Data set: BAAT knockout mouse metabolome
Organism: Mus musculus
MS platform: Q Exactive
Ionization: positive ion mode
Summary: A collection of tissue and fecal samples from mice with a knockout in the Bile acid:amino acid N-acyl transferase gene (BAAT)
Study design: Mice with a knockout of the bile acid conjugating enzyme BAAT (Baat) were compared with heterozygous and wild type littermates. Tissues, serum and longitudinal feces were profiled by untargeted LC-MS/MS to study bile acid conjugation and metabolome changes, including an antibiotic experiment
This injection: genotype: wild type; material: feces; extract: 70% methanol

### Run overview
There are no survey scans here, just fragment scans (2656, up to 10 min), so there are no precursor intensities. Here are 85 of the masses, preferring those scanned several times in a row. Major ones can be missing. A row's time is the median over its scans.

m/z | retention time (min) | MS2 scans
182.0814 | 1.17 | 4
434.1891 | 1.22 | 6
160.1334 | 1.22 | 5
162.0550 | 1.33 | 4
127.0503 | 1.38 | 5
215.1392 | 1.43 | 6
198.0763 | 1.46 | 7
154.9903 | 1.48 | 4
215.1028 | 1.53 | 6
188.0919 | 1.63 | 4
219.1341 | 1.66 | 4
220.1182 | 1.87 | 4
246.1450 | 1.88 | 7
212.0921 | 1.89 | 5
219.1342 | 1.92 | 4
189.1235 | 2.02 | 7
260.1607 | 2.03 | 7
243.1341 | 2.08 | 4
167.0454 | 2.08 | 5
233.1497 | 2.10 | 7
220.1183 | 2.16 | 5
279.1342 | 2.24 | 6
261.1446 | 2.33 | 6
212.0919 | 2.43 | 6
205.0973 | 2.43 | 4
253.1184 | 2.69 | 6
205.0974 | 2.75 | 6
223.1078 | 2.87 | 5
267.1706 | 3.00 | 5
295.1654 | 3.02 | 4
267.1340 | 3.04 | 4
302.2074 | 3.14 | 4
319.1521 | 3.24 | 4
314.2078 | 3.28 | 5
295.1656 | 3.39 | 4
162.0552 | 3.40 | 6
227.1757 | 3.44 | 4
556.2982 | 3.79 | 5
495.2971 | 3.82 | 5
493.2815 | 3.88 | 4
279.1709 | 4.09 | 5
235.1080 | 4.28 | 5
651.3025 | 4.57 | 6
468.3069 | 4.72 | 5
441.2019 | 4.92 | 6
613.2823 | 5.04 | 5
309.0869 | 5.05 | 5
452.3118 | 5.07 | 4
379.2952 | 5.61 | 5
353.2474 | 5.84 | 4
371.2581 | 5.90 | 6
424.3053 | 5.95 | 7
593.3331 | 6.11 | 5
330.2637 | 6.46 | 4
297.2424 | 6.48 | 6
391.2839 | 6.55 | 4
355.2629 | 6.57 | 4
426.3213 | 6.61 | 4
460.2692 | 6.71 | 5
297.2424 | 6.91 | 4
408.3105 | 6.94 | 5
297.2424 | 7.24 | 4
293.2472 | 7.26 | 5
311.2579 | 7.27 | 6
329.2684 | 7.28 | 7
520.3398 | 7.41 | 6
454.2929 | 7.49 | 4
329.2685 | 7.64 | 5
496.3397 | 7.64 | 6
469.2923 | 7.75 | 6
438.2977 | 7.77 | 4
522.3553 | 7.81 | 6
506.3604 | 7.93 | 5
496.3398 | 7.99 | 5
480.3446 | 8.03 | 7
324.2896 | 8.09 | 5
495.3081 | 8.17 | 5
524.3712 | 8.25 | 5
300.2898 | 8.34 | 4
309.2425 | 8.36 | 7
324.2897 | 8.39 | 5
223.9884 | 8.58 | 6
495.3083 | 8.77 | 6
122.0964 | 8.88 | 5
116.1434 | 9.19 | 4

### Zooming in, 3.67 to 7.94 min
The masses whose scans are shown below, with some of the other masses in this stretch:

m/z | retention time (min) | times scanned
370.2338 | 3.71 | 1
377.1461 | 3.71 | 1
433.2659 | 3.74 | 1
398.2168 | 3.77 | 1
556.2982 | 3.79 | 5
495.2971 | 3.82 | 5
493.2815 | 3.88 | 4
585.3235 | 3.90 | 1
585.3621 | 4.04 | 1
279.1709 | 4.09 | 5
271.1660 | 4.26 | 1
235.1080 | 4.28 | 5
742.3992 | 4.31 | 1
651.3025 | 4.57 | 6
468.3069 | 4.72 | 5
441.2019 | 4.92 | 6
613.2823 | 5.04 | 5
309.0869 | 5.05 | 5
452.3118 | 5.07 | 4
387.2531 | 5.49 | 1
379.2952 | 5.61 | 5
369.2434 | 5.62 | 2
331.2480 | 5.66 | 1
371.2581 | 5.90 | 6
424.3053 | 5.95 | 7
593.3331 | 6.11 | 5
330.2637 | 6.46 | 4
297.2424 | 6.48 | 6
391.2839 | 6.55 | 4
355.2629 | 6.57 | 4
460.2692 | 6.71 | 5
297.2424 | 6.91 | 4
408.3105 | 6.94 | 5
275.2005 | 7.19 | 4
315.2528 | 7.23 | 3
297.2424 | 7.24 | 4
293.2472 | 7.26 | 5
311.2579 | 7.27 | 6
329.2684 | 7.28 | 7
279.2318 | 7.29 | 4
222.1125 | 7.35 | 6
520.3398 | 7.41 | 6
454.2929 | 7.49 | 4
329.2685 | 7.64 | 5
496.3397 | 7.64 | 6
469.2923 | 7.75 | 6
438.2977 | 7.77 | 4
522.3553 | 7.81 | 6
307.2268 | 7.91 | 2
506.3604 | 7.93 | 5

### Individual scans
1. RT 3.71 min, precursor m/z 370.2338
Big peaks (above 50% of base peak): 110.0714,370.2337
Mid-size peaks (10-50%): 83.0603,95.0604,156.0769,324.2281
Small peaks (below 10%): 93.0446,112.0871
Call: Tentative composition C18H32N3O5+. Estimated probability 0.84. Likely class: Carboxylic acids and derivatives.
Peak formulas, by exact mass:
- m/z 83.0603 C4H7N2+
- m/z 93.0446 C5H5N2+
- m/z 95.0604 C5H7N2+
- m/z 110.0714 C5H8N3+
- m/z 112.0871 C5H10N3+
- m/z 156.0769 C6H10N3O2+
- m/z 324.2281 C17H30N3O3+
- m/z 370.2337 C18H32N3O5+ (precursor)

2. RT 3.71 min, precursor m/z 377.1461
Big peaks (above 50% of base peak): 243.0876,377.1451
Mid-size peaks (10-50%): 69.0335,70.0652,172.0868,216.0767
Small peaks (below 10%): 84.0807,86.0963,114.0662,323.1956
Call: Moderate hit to Riboflavin, n1(CC(O)C(O)C(O)CO)c2nc(=O)[nH]c(=O)c-2nc2cc(C)c(C)cc21; C17H20N4O6 as [M+H]+. The formula is firmer than the structure. Class: Organoheterocyclic compounds / Pteridines and derivatives.
Peak formulas, by exact mass:
- m/z 69.0335 C4H5O+
- m/z 172.0868 C10H10N3+
- m/z 216.0767 C11H10N3O2+
- m/z 243.0876 C12H11N4O2+
- m/z 377.1451 C17H21N4O6+ (precursor)

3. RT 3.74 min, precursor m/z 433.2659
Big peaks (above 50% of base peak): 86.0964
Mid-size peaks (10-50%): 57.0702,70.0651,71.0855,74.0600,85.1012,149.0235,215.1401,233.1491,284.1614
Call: C19H37N4O7+; most likely C19H36N4O7 as [M+H]+. No structure assigned. Estimated probability 0.97.
Peak formulas, by exact mass:
- m/z 57.0702 C4H9+
- m/z 70.0651 C4H8N+
- m/z 71.0855 C5H11+
- m/z 74.0600 C3H8NO+
- m/z 85.1012 C6H13+
- m/z 86.0964 C5H12N+
- m/z 149.0235 C8H5O3+
- m/z 233.1491 C10H21N2O4+
- m/z 284.1614 C13H22N3O4+

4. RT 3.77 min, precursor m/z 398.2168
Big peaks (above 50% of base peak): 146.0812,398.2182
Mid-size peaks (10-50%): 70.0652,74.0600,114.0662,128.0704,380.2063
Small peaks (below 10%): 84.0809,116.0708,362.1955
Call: Precursor ion composition C20H32NO7+; no structure assigned.
Peak formulas, by exact mass:
- m/z 70.0652 C4H8N+
- m/z 74.0600 C3H8NO+
- m/z 84.0809 C5H10N+
- m/z 116.0708 C5H10NO2+
- m/z 128.0704 C6H10NO2+
- m/z 146.0812 C6H12NO3+
- m/z 362.1955 C20H28NO5+
- m/z 380.2063 C20H30NO6+
- m/z 398.2182 C20H32NO7+ (precursor)

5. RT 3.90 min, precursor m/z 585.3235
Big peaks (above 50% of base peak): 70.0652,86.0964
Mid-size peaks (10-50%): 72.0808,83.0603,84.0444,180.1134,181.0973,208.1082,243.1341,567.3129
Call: C26H45N6O9+; most likely C26H44N6O9 as [M+H]+. No structure assigned. Estimated probability 0.96. Likely class: Polypeptides.
Structure candidates for C26H44N6O9 [M+H]+, most likely first:
- 15% CC(C)CC(NC(=O)C1CCCN1C(=O)C(N)CCC(N)=O)C(=O)NC(CCC(=O)O)C(=O)NC(C(=O)O)C(C)C (in silico)
- 85% not listed
Peak formulas, by exact mass:
- m/z 70.0652 C4H8N+
- m/z 72.0808 C4H10N+
- m/z 83.0603 C4H7N2+
- m/z 84.0444 C4H6NO+
- m/z 86.0964 C5H12N+
- m/z 180.1134 C9H14N3O+
- m/z 181.0973 C9H13N2O2+
- m/z 208.1082 C10H14N3O2+
- m/z 243.1341 C11H19N2O4+
- m/z 567.3129 C26H43N6O8+

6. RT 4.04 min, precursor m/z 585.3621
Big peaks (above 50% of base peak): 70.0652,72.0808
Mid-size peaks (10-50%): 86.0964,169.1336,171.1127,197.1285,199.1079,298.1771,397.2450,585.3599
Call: C27H49N6O8+; most likely C27H48N6O8 as [M+H]+. No structure assigned. Estimated probability 0.93. Likely class: Polypeptides.
Structure candidates for C27H48N6O8 [M+H]+, most likely first:
- 16% CC(NC(=O)C(NC(=O)C(NC(=O)C1CCCN1C(=O)C(N)C(C)O)C(C)C)C(C)C)C(=O)NC(C(=O)O)C(C)C (in silico)
- 84% not listed
Peak formulas, by exact mass:
- m/z 70.0652 C4H8N+
- m/z 72.0808 C4H10N+
- m/z 86.0964 C5H12N+
- m/z 169.1336 C9H17N2O+
- m/z 171.1127 C8H15N2O2+
- m/z 197.1285 C10H17N2O2+
- m/z 199.1079 C9H15N2O3+
- m/z 397.2450 C19H33N4O5+
- m/z 585.3599 C27H49N6O8+ (precursor)

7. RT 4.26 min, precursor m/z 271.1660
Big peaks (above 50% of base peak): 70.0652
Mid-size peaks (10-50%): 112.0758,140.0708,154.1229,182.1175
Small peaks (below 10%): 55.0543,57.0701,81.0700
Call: C13H23N2O4+; most likely C13H22N2O4 as [M+H]+. No structure assigned. Estimated probability 0.97. Likely class: Carboxylic acids and derivatives.
Peak formulas, by exact mass:
- m/z 55.0543 C4H7+
- m/z 57.0701 C4H9+
- m/z 70.0652 C4H8N+
- m/z 81.0700 C6H9+
- m/z 112.0758 C6H10NO+
- m/z 140.0708 C7H10NO2+
- m/z 154.1229 C9H16NO+
- m/z 182.1175 C10H16NO2+

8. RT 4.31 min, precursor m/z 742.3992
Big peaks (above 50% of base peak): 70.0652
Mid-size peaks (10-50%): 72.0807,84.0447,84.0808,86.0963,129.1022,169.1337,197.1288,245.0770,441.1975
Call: C33H56N7O12+; most likely C33H55N7O12 as [M+H]+. No structure assigned. Estimated probability 0.98.
Peak formulas, by exact mass:
- m/z 70.0652 C4H8N+
- m/z 72.0807 C4H10N+
- m/z 84.0447 C4H6NO+
- m/z 84.0808 C5H10N+
- m/z 86.0963 C5H12N+
- m/z 129.1022 C6H13N2O+
- m/z 169.1337 C9H17N2O+
- m/z 197.1288 C10H17N2O2+
- m/z 245.0770 C9H13N2O6+

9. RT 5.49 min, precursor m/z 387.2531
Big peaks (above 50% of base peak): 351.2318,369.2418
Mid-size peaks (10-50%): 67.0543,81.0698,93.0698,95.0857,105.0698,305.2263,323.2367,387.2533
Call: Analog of 3a-7,12-diketo-cholanic-acid (CC(CCC(=O)O)C1CCC2C3C(=O)CC4CC(O)CCC4(C)C3CC(=O)C12C); mass difference -18.0106, -H2O. That gives C24H35O4+. Likely change: water lost: an anhydro form, or an in-source dehydration ion of the same compound. The link is tentative.
Peak formulas, by exact mass:
- m/z 67.0543 C5H7+
- m/z 81.0698 C6H9+
- m/z 93.0698 C7H9+
- m/z 95.0857 C7H11+
- m/z 105.0698 C8H9+
- m/z 305.2263 C23H29+
- m/z 323.2367 C23H31O+
- m/z 351.2318 C24H31O2+
- m/z 369.2418 C24H33O3+
- m/z 387.2533 C24H35O4+ (precursor)

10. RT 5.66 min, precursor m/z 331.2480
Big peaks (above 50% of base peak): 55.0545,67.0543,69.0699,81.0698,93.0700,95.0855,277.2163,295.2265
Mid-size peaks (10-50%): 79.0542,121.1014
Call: C18H35O5+; most likely C18H34O5 as [M+H]+. No structure assigned. Estimated probability 0.98.
Peak formulas, by exact mass:
- m/z 55.0545 C4H7+
- m/z 67.0543 C5H7+
- m/z 69.0699 C5H9+
- m/z 79.0542 C6H7+
- m/z 81.0698 C6H9+
- m/z 93.0700 C7H9+
- m/z 95.0855 C7H11+
- m/z 121.1014 C9H13+
- m/z 277.2163 C18H29O2+
- m/z 295.2265 C18H31O3+

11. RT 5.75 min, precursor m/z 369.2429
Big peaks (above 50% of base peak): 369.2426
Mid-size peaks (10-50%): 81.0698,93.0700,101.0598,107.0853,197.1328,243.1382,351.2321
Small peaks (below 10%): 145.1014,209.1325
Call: Composition C24H33O3+; not identified further. Estimated probability 0.98. Likely class: Steroids and steroid derivatives. Possibly formed in the source.
Peak formulas, by exact mass:
- m/z 81.0698 C6H9+
- m/z 93.0700 C7H9+
- m/z 101.0598 C5H9O2+
- m/z 107.0853 C8H11+
- m/z 145.1014 C11H13+
- m/z 197.1328 C15H17+
- m/z 209.1325 C16H17+
- m/z 243.1382 C16H19O2+
- m/z 351.2321 C24H31O2+
- m/z 369.2426 C24H33O3+ (precursor)

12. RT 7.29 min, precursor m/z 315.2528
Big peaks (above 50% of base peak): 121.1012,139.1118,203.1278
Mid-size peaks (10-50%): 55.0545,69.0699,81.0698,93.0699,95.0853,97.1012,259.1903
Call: [M+H]+ of Dibutyl sebacate (C18H34O4); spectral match. CCCCOC(=O)CCCCCCCCC(=O)OCCCC. Belongs to Fatty Acyls.
Peak formulas, by exact mass:
- m/z 55.0545 C4H7+
- m/z 69.0699 C5H9+
- m/z 81.0698 C6H9+
- m/z 93.0699 C7H9+
- m/z 95.0853 C7H11+
- m/z 97.1012 C7H13+
- m/z 121.1012 C9H13+
- m/z 139.1118 C9H15O+
- m/z 203.1278 C10H19O4+
- m/z 259.1903 C14H27O4+ (*OC(=O)CCCCCCCCC(=O)OCCCC)

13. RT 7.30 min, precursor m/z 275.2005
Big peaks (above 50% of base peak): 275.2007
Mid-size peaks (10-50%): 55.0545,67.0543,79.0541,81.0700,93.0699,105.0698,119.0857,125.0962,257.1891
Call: Composition C18H27O2+; not identified further. Possibly formed in the source. Estimated probability 1.00.
Peak formulas, by exact mass:
- m/z 55.0545 C4H7+
- m/z 67.0543 C5H7+
- m/z 79.0541 C6H7+
- m/z 81.0700 C6H9+
- m/z 93.0699 C7H9+
- m/z 105.0698 C8H9+
- m/z 119.0857 C9H11+
- m/z 125.0962 C8H13O+
- m/z 257.1891 C18H25O+
- m/z 275.2007 C18H27O2+ (precursor)

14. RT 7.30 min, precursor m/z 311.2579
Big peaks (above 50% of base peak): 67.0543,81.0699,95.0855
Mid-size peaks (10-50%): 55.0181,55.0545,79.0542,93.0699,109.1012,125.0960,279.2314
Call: Composition C19H35O3+; not identified further. Estimated probability 1.00.
Peak formulas, by exact mass:
- m/z 55.0181 C3H3O+
- m/z 55.0545 C4H7+
- m/z 67.0543 C5H7+
- m/z 79.0542 C6H7+
- m/z 81.0699 C6H9+
- m/z 93.0699 C7H9+
- m/z 95.0855 C7H11+
- m/z 109.1012 C8H13+
- m/z 125.0960 C8H13O+
- m/z 279.2314 C18H31O2+

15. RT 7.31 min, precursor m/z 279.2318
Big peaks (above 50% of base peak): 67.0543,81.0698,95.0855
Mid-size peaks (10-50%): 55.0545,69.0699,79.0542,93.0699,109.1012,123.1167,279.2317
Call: Composition C18H31O2+; not identified further. Estimated probability 1.00. Likely class: Fatty Acyls.
Peak formulas, by exact mass:
- m/z 55.0545 C4H7+
- m/z 67.0543 C5H7+
- m/z 69.0699 C5H9+
- m/z 79.0542 C6H7+
- m/z 81.0698 C6H9+
- m/z 93.0699 C7H9+
- m/z 95.0855 C7H11+
- m/z 109.1012 C8H13+
- m/z 123.1167 C9H15+
- m/z 279.2317 C18H31O2+ (precursor)

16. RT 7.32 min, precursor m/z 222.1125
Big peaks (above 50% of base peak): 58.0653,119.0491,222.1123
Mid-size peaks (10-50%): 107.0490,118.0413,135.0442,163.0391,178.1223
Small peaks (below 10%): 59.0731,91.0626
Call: Composition C12H16NO3+; not identified further. Estimated probability 1.00.
Peak formulas, by exact mass:
- m/z 58.0653 C3H8N+
- m/z 107.0490 C7H7O+
- m/z 118.0413 C8H6O+•
- m/z 119.0491 C8H7O+
- m/z 135.0442 C8H7O2+
- m/z 163.0391 C9H7O3+
- m/z 178.1223 C11H16NO+
- m/z 222.1123 C12H16NO3+ (precursor)

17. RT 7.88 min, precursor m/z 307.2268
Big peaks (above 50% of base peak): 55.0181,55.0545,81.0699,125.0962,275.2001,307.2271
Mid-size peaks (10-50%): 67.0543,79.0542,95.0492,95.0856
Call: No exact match. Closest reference: FA 18:3;O2 ([M+H-H2O]+ 293.2111), shifted by +14.0157 (+CH2). Ion formula C19H31O3+. Most simply one more CH2 (methylated form or homolog), position undetermined. Treat the relationship as a lead only.
Peak formulas, by exact mass:
- m/z 55.0181 C3H3O+
- m/z 55.0545 C4H7+
- m/z 67.0543 C5H7+
- m/z 79.0542 C6H7+
- m/z 81.0699 C6H9+
- m/z 95.0492 C6H7O+
- m/z 95.0856 C7H11+
- m/z 125.0962 C8H13O+
- m/z 275.2001 C18H27O2+
- m/z 307.2271 C19H31O3+ (precursor)

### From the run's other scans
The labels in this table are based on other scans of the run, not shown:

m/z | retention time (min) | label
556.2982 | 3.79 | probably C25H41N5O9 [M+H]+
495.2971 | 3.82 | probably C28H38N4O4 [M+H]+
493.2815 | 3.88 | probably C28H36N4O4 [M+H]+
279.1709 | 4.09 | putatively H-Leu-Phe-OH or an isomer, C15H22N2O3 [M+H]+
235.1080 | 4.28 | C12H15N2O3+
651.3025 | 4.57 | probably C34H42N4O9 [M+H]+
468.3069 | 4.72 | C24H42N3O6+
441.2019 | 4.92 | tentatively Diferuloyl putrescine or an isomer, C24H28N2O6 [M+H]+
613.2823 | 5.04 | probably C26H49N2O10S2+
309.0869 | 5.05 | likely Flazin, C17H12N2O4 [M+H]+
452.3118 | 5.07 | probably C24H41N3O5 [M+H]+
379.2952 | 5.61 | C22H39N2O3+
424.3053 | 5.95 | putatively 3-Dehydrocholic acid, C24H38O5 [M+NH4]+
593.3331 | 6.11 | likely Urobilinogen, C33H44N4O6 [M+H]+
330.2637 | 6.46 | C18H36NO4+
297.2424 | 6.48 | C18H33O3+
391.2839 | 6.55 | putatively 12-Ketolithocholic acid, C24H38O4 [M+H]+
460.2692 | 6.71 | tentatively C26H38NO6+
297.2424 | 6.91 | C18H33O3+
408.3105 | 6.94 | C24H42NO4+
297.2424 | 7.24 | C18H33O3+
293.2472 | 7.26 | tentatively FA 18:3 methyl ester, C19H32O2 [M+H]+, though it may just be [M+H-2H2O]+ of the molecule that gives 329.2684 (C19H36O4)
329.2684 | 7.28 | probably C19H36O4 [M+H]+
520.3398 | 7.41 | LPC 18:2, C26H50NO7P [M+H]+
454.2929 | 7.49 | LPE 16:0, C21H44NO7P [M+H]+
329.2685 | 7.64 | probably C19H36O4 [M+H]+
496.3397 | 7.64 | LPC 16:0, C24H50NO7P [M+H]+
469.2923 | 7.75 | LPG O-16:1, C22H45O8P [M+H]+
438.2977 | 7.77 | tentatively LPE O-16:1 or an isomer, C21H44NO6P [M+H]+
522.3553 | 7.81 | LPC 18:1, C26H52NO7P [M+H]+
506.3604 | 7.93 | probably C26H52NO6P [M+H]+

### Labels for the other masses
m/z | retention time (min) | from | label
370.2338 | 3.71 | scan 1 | tentatively C18H32N3O5+
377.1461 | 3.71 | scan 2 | tentatively Riboflavin or an isomer, C17H20N4O6 [M+H]+
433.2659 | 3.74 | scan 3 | probably C19H36N4O7 [M+H]+
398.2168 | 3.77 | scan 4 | C20H32NO7+
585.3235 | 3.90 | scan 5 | probably C26H44N6O9 [M+H]+
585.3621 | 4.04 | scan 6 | probably C27H48N6O8 [M+H]+
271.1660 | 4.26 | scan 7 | probably C13H22N2O4 [M+H]+
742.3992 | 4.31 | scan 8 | probably C33H55N7O12 [M+H]+
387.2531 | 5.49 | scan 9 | C24H35O4+
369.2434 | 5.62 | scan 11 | C24H33O3+
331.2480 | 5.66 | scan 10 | probably C18H34O5 [M+H]+
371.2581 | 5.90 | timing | probably [M+H-2H2O]+ of the molecule that gives 424.3053 (putatively 3-Dehydrocholic acid)
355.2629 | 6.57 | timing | probably [M+H-2H2O]+ of the molecule that gives 391.2839 (putatively 12-Ketolithocholic acid)
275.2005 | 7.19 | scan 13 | C18H27O2+
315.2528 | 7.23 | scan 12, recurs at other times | putatively Dibutyl sebacate, C18H34O4 [M+H]+, usually a lab contaminant (perhaps background, or a peak's tail)
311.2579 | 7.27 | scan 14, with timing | probably [M+H-H2O]+ of the molecule that gives 329.2684 (C19H36O4)
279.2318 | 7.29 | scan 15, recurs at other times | C18H31O2+ (perhaps background, or a peak's tail)
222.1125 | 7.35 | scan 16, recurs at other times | C12H16NO3+ (perhaps background, or a peak's tail)
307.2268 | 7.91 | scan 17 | C19H31O3+

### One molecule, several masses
- At 5.95 min, 2 masses probably come from one molecule, putatively 3-Dehydrocholic acid (C24H38O5): 424.3053 [M+NH4]+ and 371.2581 [M+H-2H2O]+.
- At 6.55 min, 2 masses probably come from one molecule, putatively 12-Ketolithocholic acid (C24H38O4): 391.2839 [M+H]+ and 355.2629 [M+H-2H2O]+.
- At 7.28 min, 2 masses probably come from one molecule, C19H36O4: 329.2684 [M+H]+ and 311.2579 [M+H-H2O]+.